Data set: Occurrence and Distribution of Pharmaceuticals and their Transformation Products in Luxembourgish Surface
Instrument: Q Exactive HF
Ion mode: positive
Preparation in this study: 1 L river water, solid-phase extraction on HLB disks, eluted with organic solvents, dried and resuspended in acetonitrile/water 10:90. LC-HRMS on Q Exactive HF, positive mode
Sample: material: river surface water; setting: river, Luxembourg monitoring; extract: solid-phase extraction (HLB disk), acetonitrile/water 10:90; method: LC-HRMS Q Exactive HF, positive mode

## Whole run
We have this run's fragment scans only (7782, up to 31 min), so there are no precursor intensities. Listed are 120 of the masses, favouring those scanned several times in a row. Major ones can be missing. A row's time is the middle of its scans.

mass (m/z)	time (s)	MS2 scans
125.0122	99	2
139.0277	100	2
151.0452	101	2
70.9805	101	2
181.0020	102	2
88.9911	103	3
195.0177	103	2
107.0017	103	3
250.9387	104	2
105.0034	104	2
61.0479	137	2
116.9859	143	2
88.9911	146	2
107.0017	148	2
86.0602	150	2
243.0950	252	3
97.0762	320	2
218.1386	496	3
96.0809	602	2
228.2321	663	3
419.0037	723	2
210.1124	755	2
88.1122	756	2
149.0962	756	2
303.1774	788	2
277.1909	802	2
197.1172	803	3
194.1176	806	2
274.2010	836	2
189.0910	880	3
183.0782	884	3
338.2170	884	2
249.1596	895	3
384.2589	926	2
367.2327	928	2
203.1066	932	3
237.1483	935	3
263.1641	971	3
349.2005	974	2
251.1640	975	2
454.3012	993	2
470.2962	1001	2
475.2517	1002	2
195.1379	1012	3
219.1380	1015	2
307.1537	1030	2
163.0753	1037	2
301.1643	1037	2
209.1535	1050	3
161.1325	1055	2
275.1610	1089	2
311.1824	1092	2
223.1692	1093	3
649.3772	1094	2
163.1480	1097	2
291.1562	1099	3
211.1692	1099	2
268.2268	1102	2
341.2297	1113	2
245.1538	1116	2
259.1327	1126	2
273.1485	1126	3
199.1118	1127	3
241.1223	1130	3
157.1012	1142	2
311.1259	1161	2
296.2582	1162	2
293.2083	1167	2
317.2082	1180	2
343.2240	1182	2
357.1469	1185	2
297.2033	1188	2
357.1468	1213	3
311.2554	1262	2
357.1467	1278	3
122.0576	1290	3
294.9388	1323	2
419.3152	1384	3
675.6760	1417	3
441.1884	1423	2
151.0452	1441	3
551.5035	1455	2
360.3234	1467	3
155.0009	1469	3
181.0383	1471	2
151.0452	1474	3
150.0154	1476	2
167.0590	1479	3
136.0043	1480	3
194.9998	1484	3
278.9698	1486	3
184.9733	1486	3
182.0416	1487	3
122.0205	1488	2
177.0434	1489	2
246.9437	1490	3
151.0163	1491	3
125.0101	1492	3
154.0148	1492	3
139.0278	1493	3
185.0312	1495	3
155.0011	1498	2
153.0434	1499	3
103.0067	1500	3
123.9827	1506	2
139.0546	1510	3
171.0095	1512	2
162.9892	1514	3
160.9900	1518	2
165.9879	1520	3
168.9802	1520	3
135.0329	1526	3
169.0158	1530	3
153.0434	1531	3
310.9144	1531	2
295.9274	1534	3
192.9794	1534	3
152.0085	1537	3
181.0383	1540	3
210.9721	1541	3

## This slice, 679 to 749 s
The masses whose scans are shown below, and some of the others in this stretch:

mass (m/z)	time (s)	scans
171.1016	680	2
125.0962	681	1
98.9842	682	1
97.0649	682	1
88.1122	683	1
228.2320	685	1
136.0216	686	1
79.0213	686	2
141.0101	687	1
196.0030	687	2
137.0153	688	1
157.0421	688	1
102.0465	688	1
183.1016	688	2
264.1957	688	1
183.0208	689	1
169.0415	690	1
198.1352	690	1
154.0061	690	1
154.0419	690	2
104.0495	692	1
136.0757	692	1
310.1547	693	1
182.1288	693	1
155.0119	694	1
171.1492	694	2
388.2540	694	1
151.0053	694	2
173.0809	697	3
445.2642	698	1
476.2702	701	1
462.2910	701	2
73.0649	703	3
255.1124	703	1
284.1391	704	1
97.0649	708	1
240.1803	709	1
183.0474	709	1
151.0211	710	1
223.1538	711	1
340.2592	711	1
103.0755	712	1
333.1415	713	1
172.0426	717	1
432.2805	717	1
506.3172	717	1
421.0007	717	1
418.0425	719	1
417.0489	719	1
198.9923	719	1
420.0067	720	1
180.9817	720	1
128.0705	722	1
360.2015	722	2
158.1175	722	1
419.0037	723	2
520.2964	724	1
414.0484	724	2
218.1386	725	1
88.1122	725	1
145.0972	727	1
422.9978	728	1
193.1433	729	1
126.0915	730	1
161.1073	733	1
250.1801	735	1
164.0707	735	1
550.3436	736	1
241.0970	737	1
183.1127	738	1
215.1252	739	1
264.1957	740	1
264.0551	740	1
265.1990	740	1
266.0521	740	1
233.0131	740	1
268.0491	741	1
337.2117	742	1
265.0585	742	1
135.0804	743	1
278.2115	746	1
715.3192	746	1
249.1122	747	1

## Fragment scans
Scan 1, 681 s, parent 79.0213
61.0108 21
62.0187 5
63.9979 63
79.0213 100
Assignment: Best structure, with high confidence: Dimethyl sulfoxide, C[S+](C)[O-] (C2H6OS, [M+H]+). Estimated probability 0.90.
Fragment ions:
  61.0108 = C2H5S+ (H2O lost)
  79.0213 = precursor
Possible structures for C2H6OS [M+H]+ (probability):
  Dimethyl sulfoxide, C[S+](C)[O-] (0.90)
  other (0.10)

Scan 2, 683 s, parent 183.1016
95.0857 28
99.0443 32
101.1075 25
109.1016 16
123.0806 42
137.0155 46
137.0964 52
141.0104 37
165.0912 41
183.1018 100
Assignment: Likely formula C10H14O3 ([M+H]+, ion C10H15O3+). Estimated probability 0.81.
Fragment ions:
  95.0857 = C7H11+ (C3H4O3 lost)
  99.0443 = C5H7O2+ (C5H8O lost)
  109.1016 = C8H13+ (C2H2O3 lost)
  123.0806 = C8H11O+ (C2H4O2 lost)
  137.0964 = C9H13O+ (CH2O2 lost)
  165.0912 = C10H13O2+ (H2O lost)
  183.1018 = precursor

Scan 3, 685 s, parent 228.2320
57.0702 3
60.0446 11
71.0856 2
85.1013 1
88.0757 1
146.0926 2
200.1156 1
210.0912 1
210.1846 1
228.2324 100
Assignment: Likely formula C14H29NO ([M+H]+, ion C14H30NO+). Estimated probability 0.90.
Fragment ions:
  57.0702 = C4H9+
  60.0446 = C2H6NO+
  71.0856 = C5H11+
  85.1013 = C6H13+
  88.0757 = C4H10NO+
  228.2324 = precursor
Possible structures for C14H29NO [M+H]+ (probability):
  N-dodecylacetamide, CCCCCCCCCCCCNC(C)=O (0.29)
  other (0.71)

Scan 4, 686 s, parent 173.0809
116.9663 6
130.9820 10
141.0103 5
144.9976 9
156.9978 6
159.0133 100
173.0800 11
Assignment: Ion formula C8H13O4+; adduct and structure open. May be an in-source fragment. Some main peaks are unassigned, so the spectrum may be mixed.

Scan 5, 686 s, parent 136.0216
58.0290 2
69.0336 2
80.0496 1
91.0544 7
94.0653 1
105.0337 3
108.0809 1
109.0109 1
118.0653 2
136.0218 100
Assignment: Tentative composition C7H6NS+.

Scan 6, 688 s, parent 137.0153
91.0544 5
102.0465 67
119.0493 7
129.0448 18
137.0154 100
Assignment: Tentative composition C8H6Cl+. Estimated probability 0.50.
Fragment ions:
  102.0465 = C8H6+•
  137.0154 = precursor

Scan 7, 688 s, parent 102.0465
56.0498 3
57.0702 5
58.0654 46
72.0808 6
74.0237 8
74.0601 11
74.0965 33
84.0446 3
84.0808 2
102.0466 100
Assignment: No confident match or formula.

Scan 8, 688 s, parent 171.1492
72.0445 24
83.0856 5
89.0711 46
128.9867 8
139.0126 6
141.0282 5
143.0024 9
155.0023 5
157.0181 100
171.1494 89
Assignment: Tentative composition C9H19N2O+.

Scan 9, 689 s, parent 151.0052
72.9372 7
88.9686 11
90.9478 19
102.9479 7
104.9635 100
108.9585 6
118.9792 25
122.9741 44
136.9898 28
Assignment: Reads as inorganic or metal-containing ion. Estimated probability 0.80.

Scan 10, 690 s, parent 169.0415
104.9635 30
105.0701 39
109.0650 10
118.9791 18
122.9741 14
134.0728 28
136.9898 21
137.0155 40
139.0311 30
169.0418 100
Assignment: Ion formula C9H10ClO+; adduct and structure open. Estimated probability 0.99.
Fragment ions:
  105.0701 = C8H9+ (CHClO lost)
  109.0650 = C7H9O+ (C2HCl lost)
  134.0728 = C9H10O+•
  137.0155 = C8H6Cl+ (CH4O lost)
  139.0311 = C8H8Cl+ (CH2O lost)
  169.0418 = precursor
Possible structures for C9H11ClO2 [M+H-H2O]+ (probability):
  1-(4-chlorophenyl)-2-methoxyethanol, COCC(O)c1ccc(Cl)cc1 (0.10)
  other (0.90)

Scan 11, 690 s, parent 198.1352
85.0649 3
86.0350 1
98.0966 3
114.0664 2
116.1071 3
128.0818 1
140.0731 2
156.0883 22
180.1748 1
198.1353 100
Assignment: [M+H]+ of C8H15N5O, probably Atrazine-2-hydroxy, CCNc1nc(O)nc(NC(C)C)n1. Estimated probability 0.80. Class: Triazines.
Fragment ions:
  85.0649 = C5H9O+
  98.0966 = C6H12N+
  114.0664 = C4H8N3O+ (C4H8N2 lost)
  116.1071 = C6H14NO+ (C2H2N4 lost)
  128.0818 = C5H10N3O+ (C3H6N2 lost)
  156.0883 = C5H10N5O+ (C3H6 lost)
  198.1353 = precursor
Possible structures for C8H15N5O [M+H]+ (probability):
  Atrazine-2-hydroxy, CCNc1nc(O)nc(NC(C)C)n1 (0.80)
  other (0.20)

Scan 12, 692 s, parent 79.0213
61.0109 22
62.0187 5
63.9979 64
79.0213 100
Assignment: Best structure, with high confidence: Dimethyl sulfoxide, C[S+](C)[O-] (C2H6OS, [M+H]+). Estimated probability 0.90.
Fragment ions:
  61.0109 = C2H5S+ (H2O lost)
  79.0213 = precursor
Possible structures for C2H6OS [M+H]+ (probability):
  Dimethyl sulfoxide, C[S+](C)[O-] (0.90)
  other (0.10)

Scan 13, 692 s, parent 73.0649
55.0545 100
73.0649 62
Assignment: Likely formula C4H8O ([M+H]+, ion C4H9O+). Estimated probability 0.95. Class: Organooxygen compounds.
Fragment ions:
  55.0545 = C4H7+ (H2O lost)
  73.0649 = precursor
Possible structures for C4H8O [M+H]+ (probability):
  Butanone, CCC(C)=O (0.47)
  2-methylpropanal, CC(C)C=O (0.11)
  other (0.42)

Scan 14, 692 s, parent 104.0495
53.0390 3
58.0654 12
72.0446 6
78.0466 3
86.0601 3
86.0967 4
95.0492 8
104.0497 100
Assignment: Tentative composition C7H6N+.

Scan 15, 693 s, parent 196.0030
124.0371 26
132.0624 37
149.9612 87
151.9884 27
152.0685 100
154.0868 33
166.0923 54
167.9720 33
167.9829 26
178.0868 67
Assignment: Reads as iron adduct ion (FeC4H12O5+). This scan alone may not settle the call. Estimated probability 0.95.

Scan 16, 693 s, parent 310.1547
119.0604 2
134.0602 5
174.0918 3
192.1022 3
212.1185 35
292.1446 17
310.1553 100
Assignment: Likely formula C18H19N3O2 ([M+H]+, ion C18H20N3O2+). Estimated probability 0.95. Class: Benzene and substituted derivatives.
Fragment ions:
  119.0604 = C7H7N2+
  134.0602 = C8H8NO+
  174.0918 = C11H12NO+
  192.1022 = C11H14NO2+
  212.1185 = C13H14N3+ (C5H6O2 lost)
  292.1446 = C18H18N3O+ (H2O lost)
  310.1553 = precursor
Possible structures for C18H19N3O2 [M+H]+ (probability):
  CC(=O)CCC(=O)NC(=Nc1ccccc1)Nc1ccccc1 (in silico) (0.16)
  other (0.84)

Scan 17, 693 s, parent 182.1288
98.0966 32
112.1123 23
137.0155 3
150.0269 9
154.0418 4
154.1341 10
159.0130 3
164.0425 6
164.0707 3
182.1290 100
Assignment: Likely formula C9H15N3O ([M+H]+, ion C9H16N3O+). Estimated probability 0.87.
Fragment ions:
  98.0966 = C6H12N+ (C3H4N2O lost)
  112.1123 = C7H14N+ (C2H2N2O lost)
  154.1341 = C8H16N3+ (CO lost)
  182.1290 = precursor
Possible structures for C9H15N3O [M+H]+ (probability):
  2-amino-1-methyl-1,3-diazaspiro[4.5]dec-2-en-4-one, CN1C(N)=NC(=O)C12CCCCC2 (0.12)
  9-methyl-2-methylimino-1,3-diazaspiro[4.4]nonan-4-one, CN=C1NC(=O)C2(CCCC2C)N1 (0.08)
  CN1C(=O)C2(CCCCC2)N=C1N (in silico) (0.03)
  other (0.77)

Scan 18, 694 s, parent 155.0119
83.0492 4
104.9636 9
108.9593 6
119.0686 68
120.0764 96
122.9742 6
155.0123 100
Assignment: Reads as iron adduct ion (FeCH11N2O3+). This scan alone may not settle the call. Estimated probability 0.95.

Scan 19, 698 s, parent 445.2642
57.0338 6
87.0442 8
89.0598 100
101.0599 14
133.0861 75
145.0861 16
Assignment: Likely formula C19H40O11 ([M+H]+, ion C19H41O11+). Estimated probability 0.98. Class: Glycerolipids.
Fragment ions:
  57.0338 = C3H5O+
  87.0442 = C4H7O2+
  89.0598 = C4H9O2+
  101.0599 = C5H9O2+
  133.0861 = C6H13O3+
  145.0861 = C7H13O3+

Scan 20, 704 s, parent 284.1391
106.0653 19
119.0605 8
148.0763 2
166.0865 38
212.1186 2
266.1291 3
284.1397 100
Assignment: Likely formula C16H17N3O2 ([M+H]+, ion C16H18N3O2+). Estimated probability 0.98.
Fragment ions:
  106.0653 = C7H8N+
  119.0605 = C7H7N2+
  148.0763 = C9H10NO+
  166.0865 = C9H12NO2+
  212.1186 = C13H14N3+ (C3H4O2 lost)
  266.1291 = C16H16N3O+ (H2O lost)
  284.1397 = precursor
Possible structures for C16H17N3O2 [M+H]+ (probability):
  NC(=Nc1ccccc1)N(CCC(=O)O)c1ccccc1 (in silico) (0.14)
  other (0.86)

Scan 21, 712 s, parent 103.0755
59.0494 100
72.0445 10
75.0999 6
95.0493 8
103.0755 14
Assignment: Ion formula C5H11O2+; adduct and structure open. May be an in-source fragment. Estimated probability 1.00.
Fragment ions:
  59.0494 = C3H7O+ (C2H4O lost)
  103.0755 = precursor

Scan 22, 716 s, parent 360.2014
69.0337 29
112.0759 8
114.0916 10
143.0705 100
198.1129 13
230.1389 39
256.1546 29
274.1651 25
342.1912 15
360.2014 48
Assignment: Likely formula C17H29NO7 ([M+H]+, ion C17H30NO7+). Estimated probability 0.97.
Fragment ions:
  69.0337 = C4H5O+
  112.0759 = C6H10NO+
  114.0916 = C6H12NO+
  143.0705 = C7H11O3+
  198.1129 = C10H16NO3+
  230.1389 = C11H20NO4+
  256.1546 = C13H22NO4+
  274.1651 = C13H24NO5+ (C4H6O2 lost)
  342.1912 = C17H28NO6+ (H2O lost)
  360.2014 = precursor
Possible structures for C17H29NO7 [M+H]+ (probability):
  C=C(C)C(=O)OCC(O)CN(CC(C)O)CC(O)COC(=O)C(=C)C (in silico) (0.14)
  other (0.86)

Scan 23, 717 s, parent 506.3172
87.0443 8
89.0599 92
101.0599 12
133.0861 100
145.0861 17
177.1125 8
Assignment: Likely formula C21H44O12 ([M+NH4]+, ion C21H48NO12+). Estimated probability 0.99.
Fragment ions:
  87.0443 = C4H7O2+
  89.0599 = C4H9O2+
  101.0599 = C5H9O2+
  133.0861 = C6H13O3+
  145.0861 = C7H13O3+
  177.1125 = C8H17O4+
Possible structures for C21H44O12 [M+NH4]+ (probability):
  OCCOCCOCCOCCOCCOCC(O)COCCOCCOCCOCCO (in silico) (0.06)
  OCCOCCOCCOCCOCCOCCOCC(O)COCCOCCOCCO (in silico) (0.06)
  other (0.88)

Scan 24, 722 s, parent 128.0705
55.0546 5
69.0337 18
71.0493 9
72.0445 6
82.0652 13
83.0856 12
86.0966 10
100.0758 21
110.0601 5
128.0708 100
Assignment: Level 3: related to the [M+H]+ ion of Bemegride, CCC1(C)CC(=O)NC(=O)C1, with -C2H4 (-28.0313 Da). That gives C6H9NO2 ([M+H]+). The link is tentative.
Fragment ions:
  55.0546 = C4H7+ (C2H3NO2 lost)
  69.0337 = C4H5O+ (C2H5NO lost)
  82.0652 = C5H8N+ (CH2O2 lost)
  100.0758 = C5H10NO+ (CO lost)
  110.0601 = C6H8NO+ (H2O lost)
  128.0708 = precursor

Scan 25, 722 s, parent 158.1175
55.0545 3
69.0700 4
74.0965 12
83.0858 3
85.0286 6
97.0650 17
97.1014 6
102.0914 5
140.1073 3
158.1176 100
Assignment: Ion formula C8H16NO2+; adduct and structure open. Estimated probability 1.00.
Fragment ions:
  55.0545 = C4H7+
  69.0700 = C5H9+ (C3H7NO2 lost)
  74.0965 = C4H12N+ (C4H4O2 lost)
  83.0858 = C6H11+ (C2H5NO2 lost)
  85.0286 = C4H5O2+ (C4H11N lost)
  97.0650 = C6H9O+ (C2H7NO lost)
  97.1014 = C7H13+ (CH3NO2 lost)
  102.0914 = C5H12NO+ (C3H4O lost)
  140.1073 = C8H14NO+ (H2O lost)
  158.1176 = precursor

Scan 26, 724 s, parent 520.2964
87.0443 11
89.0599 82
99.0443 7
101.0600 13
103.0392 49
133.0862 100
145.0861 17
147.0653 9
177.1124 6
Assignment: Likely formula C21H42O13 ([M+NH4]+, ion C21H46NO13+). Estimated probability 0.97.
Fragment ions:
  87.0443 = C4H7O2+
  89.0599 = C4H9O2+
  99.0443 = C5H7O2+
  101.0600 = C5H9O2+
  103.0392 = C4H7O3+
  133.0862 = C6H13O3+
  145.0861 = C7H13O3+
  147.0653 = C6H11O4+
  177.1124 = C8H17O4+

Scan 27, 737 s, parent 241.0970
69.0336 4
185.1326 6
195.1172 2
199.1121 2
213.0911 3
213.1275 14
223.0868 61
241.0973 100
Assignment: Tentatively O=C(O)CCc1nccc2c1[nH]c1ccccc12 or a related isomer (C14H12N2O2, [M+H]+). Estimated probability 0.69.
Fragment ions:
  69.0336 = C4H5O+
  223.0868 = C14H11N2O+ (H2O lost)
  241.0973 = precursor
Possible structures for C14H12N2O2 [M+H]+ (probability):
  O=C(O)CCc1nccc2c1[nH]c1ccccc12 (0.37)
  3-(1H-perimidin-2-yl)propanoic acid, O=C(O)CCC1=Nc2cccc3cccc(c23)N1 (0.04)
  [9-(hydroxymethyl)-1,10-phenanthrolin-2-yl]methanol, OCc1ccc2ccc3ccc(CO)nc3c2n1 (0.03)
  1,6-phenazinedimethanol, OCc1cccc2nc3c(CO)cccc3nc12 (0.03)
  other (0.53)

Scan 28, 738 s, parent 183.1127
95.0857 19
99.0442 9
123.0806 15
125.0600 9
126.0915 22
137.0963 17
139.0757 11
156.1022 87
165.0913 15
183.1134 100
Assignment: Likely formula C9H14N2O2 ([M+H]+, ion C9H15N2O2+). Estimated probability 0.73.
Fragment ions:
  95.0857 = C7H11+ (C2H4N2O2 lost)
  99.0442 = C5H7O2+ (C4H8N2 lost)
  123.0806 = C8H11O+ (CH4N2O lost)
  125.0600 = C7H9O2+ (C2H6N2 lost)
  126.0915 = C7H12NO+ (C2H3NO lost)
  139.0757 = C8H11O2+ (CH4N2 lost)
  156.1022 = C8H14NO2+ (HCN lost)
  183.1134 = precursor

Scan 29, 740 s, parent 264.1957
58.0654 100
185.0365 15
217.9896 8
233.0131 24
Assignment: [M+H]+ of C16H25NO2; best candidate, uncertain: Tramadol, COc1cccc(C2(O)CCCCC2CN(C)C)c1. Estimated probability 0.56.
Fragment ions:
  58.0654 = C3H8N+
Possible structures for C16H25NO2 [M+H]+ (probability):
  Tramadol, COc1cccc(C2(O)CCCCC2CN(C)C)c1 (0.56)
  Desvenlafaxine, CN(C)CC(c1ccc(O)cc1)C1(O)CCCCC1 (0.04)
  CC1CCC(CN(C)C)C(O)(c2cccc(O)c2)C1 (0.04)
  other (0.36)

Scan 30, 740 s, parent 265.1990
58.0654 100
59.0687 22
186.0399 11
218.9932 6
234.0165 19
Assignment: Tentative composition C16H26NO2+. What was isolated is the M+1 isotope of that ion. Estimated probability 0.72.

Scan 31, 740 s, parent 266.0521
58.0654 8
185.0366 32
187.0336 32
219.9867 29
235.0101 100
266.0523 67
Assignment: Reads as calcium adduct ion (CaC11H16NO2S+). Estimated probability 0.54.

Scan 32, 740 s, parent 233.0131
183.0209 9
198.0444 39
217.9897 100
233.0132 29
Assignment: Likely formula C10H10Cl2O2 ([M+H]+, ion C10H11Cl2O2+). Estimated probability 0.71.
Fragment ions:
  183.0209 = C9H8ClO2+ (CH3Cl lost)
  198.0444 = C10H11ClO2+•
  217.9897 = C9H8Cl2O2+•
  233.0132 = precursor
Possible structures for C10H10Cl2O2 [M+H]+ (probability):
  3,6-bis(chloromethylidene)-1,4-dimethoxycyclohexa-1,4-diene, COc1cc(=CCl)c(OC)cc1=CCl (0.20)
  2,4-dichloro-3-ethenyl-1,5-dimethoxybenzene, C=Cc1c(Cl)c(OC)cc(OC)c1Cl (0.07)
  other (0.73)

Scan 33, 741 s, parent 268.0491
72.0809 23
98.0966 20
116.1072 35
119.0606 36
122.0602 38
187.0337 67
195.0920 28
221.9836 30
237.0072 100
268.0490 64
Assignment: Precursor loses CH5N to 237.0072. By mass alone: 122.0602 C7H8NO+, 119.0606 C7H7N2+, 116.1072 C6H14NO+, 98.0966 C6H12N+, 72.0809 C4H10N+.

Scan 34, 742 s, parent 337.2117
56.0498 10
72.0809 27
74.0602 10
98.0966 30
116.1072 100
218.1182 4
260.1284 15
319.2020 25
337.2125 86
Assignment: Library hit: Acebutolol; C18H28N2O4; [M+H]+; c1(C(C)=O)cc(NC(=O)CCC)ccc1OCC(O)CNC(C)C. Belongs to Organic oxygen compounds / Organooxygen compounds.
Fragment ions:
  56.0498 = C3H6N+
  72.0809 = C4H10N+
  74.0602 = C3H8NO+
  98.0966 = C6H12N+
  116.1072 = C6H14NO+
  218.1182 = C13H16NO2+
  260.1284 = C15H18NO3+
  319.2020 = C18H27N2O3+ (H2O lost)
  337.2125 = precursor

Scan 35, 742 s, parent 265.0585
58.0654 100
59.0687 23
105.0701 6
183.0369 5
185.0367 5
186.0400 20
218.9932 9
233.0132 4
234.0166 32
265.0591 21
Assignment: Tentative formulas, best first: C8H14N2O6P+, score 0.40. Precursor loses CH5N to 234.0166. By mass alone: 58.0654 C3H8N+.

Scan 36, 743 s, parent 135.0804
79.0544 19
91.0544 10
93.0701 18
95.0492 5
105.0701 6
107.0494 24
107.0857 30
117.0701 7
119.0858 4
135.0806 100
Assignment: Ion formula C9H11O+; adduct and structure open. Estimated probability 1.00.
Fragment ions:
  79.0544 = C6H7+ (C3H4O lost)
  91.0544 = C7H7+ (C2H4O lost)
  93.0701 = C7H9+ (C2H2O lost)
  95.0492 = C6H7O+ (C3H4 lost)
  105.0701 = C8H9+ (CH2O lost)
  107.0494 = C7H7O+ (C2H4 lost)
  107.0857 = C8H11+ (CO lost)
  117.0701 = C9H9+ (H2O lost)
  135.0806 = precursor

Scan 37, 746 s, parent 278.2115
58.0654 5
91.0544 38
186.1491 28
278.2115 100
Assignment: Likely formula C17H28NO2 ([M]+, ion C17H28NO2+). Estimated probability 0.91. Class: Benzene and substituted derivatives.
Fragment ions:
  58.0654 = C3H8N+
  91.0544 = C7H7+
  186.1491 = C10H20NO2+ (C7H8 lost)
  278.2115 = precursor
Possible structures for C17H28NO2 [M]+ (probability):
  C[N+](C)(CCCCCCCC(=O)O)Cc1ccccc1 (in silico) (0.24)
  other (0.76)

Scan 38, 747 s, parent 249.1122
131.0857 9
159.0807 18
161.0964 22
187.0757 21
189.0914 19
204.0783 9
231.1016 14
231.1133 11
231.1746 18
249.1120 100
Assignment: Ion formula C14H17O4+; adduct and structure open. Estimated probability 0.99.
Fragment ions:
  131.0857 = C10H11+
  159.0807 = C11H11O+ (C3H6O3 lost)
  161.0964 = C11H13O+ (C3H4O3 lost)
  187.0757 = C12H11O2+ (C2H6O2 lost)
  189.0914 = C12H13O2+ (C2H4O2 lost)
  204.0783 = C12H12O3+•
  231.1016 = C14H15O3+ (H2O lost)
  249.1120 = precursor

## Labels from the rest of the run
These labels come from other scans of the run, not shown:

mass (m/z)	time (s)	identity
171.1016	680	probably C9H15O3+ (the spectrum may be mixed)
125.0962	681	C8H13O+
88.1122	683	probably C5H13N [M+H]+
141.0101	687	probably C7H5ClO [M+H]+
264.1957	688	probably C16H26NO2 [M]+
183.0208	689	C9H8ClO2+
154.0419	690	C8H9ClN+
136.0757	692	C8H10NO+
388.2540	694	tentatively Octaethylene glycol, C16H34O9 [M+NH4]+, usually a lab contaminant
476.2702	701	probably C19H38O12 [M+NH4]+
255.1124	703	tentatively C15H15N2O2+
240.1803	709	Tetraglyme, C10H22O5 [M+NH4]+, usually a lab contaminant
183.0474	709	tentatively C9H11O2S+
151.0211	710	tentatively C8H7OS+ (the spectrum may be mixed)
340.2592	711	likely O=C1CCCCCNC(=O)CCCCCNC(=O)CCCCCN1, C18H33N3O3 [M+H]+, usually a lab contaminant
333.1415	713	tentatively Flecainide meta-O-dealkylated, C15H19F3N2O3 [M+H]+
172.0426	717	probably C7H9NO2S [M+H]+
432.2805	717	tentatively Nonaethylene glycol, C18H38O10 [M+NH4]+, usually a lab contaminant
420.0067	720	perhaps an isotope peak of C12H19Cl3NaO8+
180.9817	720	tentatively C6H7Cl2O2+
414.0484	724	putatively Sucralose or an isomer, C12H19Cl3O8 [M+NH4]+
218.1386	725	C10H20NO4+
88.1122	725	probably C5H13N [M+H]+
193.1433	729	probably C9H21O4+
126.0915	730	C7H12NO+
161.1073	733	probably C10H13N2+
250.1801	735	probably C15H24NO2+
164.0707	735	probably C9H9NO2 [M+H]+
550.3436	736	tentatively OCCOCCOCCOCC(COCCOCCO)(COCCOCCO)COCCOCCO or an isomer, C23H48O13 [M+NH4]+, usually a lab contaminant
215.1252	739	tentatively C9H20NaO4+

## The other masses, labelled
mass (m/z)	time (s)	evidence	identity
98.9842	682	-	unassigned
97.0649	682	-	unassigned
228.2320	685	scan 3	probably C14H29NO [M+H]+
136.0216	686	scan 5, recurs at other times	tentatively C7H6NS+ (perhaps background, or a peak's tail)
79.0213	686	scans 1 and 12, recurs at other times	Dimethyl sulfoxide, C2H6OS [M+H]+, usually a lab contaminant (perhaps background, or a peak's tail)
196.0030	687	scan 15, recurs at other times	probably an iron adduct ion (perhaps background, or a peak's tail)
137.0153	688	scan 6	tentatively C8H6Cl+
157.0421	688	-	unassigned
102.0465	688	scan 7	unassigned
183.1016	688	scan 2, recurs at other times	probably C10H14O3 [M+H]+ (perhaps background, or a peak's tail)
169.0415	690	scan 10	C9H10ClO+
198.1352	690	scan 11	likely Atrazine-2-hydroxy, C8H15N5O [M+H]+
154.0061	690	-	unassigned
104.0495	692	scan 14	tentatively C7H6N+
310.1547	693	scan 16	probably C18H19N3O2 [M+H]+
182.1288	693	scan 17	probably C9H15N3O [M+H]+
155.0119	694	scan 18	probably an iron adduct ion
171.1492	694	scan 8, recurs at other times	tentatively C9H19N2O+ (perhaps background, or a peak's tail)
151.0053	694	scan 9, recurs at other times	probably an inorganic or metal-containing ion (perhaps background, or a peak's tail)
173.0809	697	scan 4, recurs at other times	probably C8H13O4+ (the spectrum may be mixed) (perhaps background, or a peak's tail)
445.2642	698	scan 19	probably C19H40O11 [M+H]+
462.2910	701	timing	probably [M+NH4]+ of the molecule that gives 445.2642 (C19H40O11)
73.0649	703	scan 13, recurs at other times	probably C4H8O [M+H]+ (perhaps background, or a peak's tail)
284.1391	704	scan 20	probably C16H17N3O2 [M+H]+
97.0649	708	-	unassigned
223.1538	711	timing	probably [M+H]+ of the molecule that gives 240.1803 (Tetraglyme), usually a lab contaminant
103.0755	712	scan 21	C5H11O2+
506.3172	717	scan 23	probably C21H44O12 [M+NH4]+, in a PEG-type series, so probably a contaminant
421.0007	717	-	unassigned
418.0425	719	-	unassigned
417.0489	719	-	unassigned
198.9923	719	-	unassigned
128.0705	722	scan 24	probably C6H9NO2 [M+H]+
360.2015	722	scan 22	probably C17H29NO7 [M+H]+
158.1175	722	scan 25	C8H16NO2+
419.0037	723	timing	probably [M+Na]+ of the molecule that gives 414.0484 (putatively Sucralose or an isomer)
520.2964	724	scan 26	probably C21H42O13 [M+NH4]+
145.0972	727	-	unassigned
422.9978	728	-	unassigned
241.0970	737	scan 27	tentatively O=C(O)CCc1nccc2c1[nH]c1ccccc12 or an isomer, C14H12N2O2 [M+H]+
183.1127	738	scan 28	probably C9H14N2O2 [M+H]+
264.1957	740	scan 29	tentatively Tramadol, C16H25NO2 [M+H]+
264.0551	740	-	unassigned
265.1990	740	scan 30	perhaps an isotope peak of C16H26NO2+
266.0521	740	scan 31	probably a calcium adduct ion
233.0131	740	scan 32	probably C10H10Cl2O2 [M+H]+
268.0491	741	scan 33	unassigned
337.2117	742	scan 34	putatively Acebutolol, C18H28N2O4 [M+H]+
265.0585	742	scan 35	unassigned
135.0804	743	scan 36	C9H11O+
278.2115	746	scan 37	probably C17H28NO2 [M]+
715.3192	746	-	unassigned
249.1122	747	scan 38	C14H17O4+

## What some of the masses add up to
- At 698 s, 2 masses probably come from one molecule, C19H40O11: 445.2642 [M+H]+ and 462.2910 [M+NH4]+.
- At 709 s, 2 masses probably come from one molecule, Tetraglyme (C10H22O5), usually a lab contaminant: 240.1803 [M+NH4]+ and 223.1538 [M+H]+.
- At 724 s, 2 masses probably come from one molecule, putatively Sucralose or an isomer (C12H19Cl3O8): 414.0484 [M+NH4]+ and 419.0037 [M+Na]+.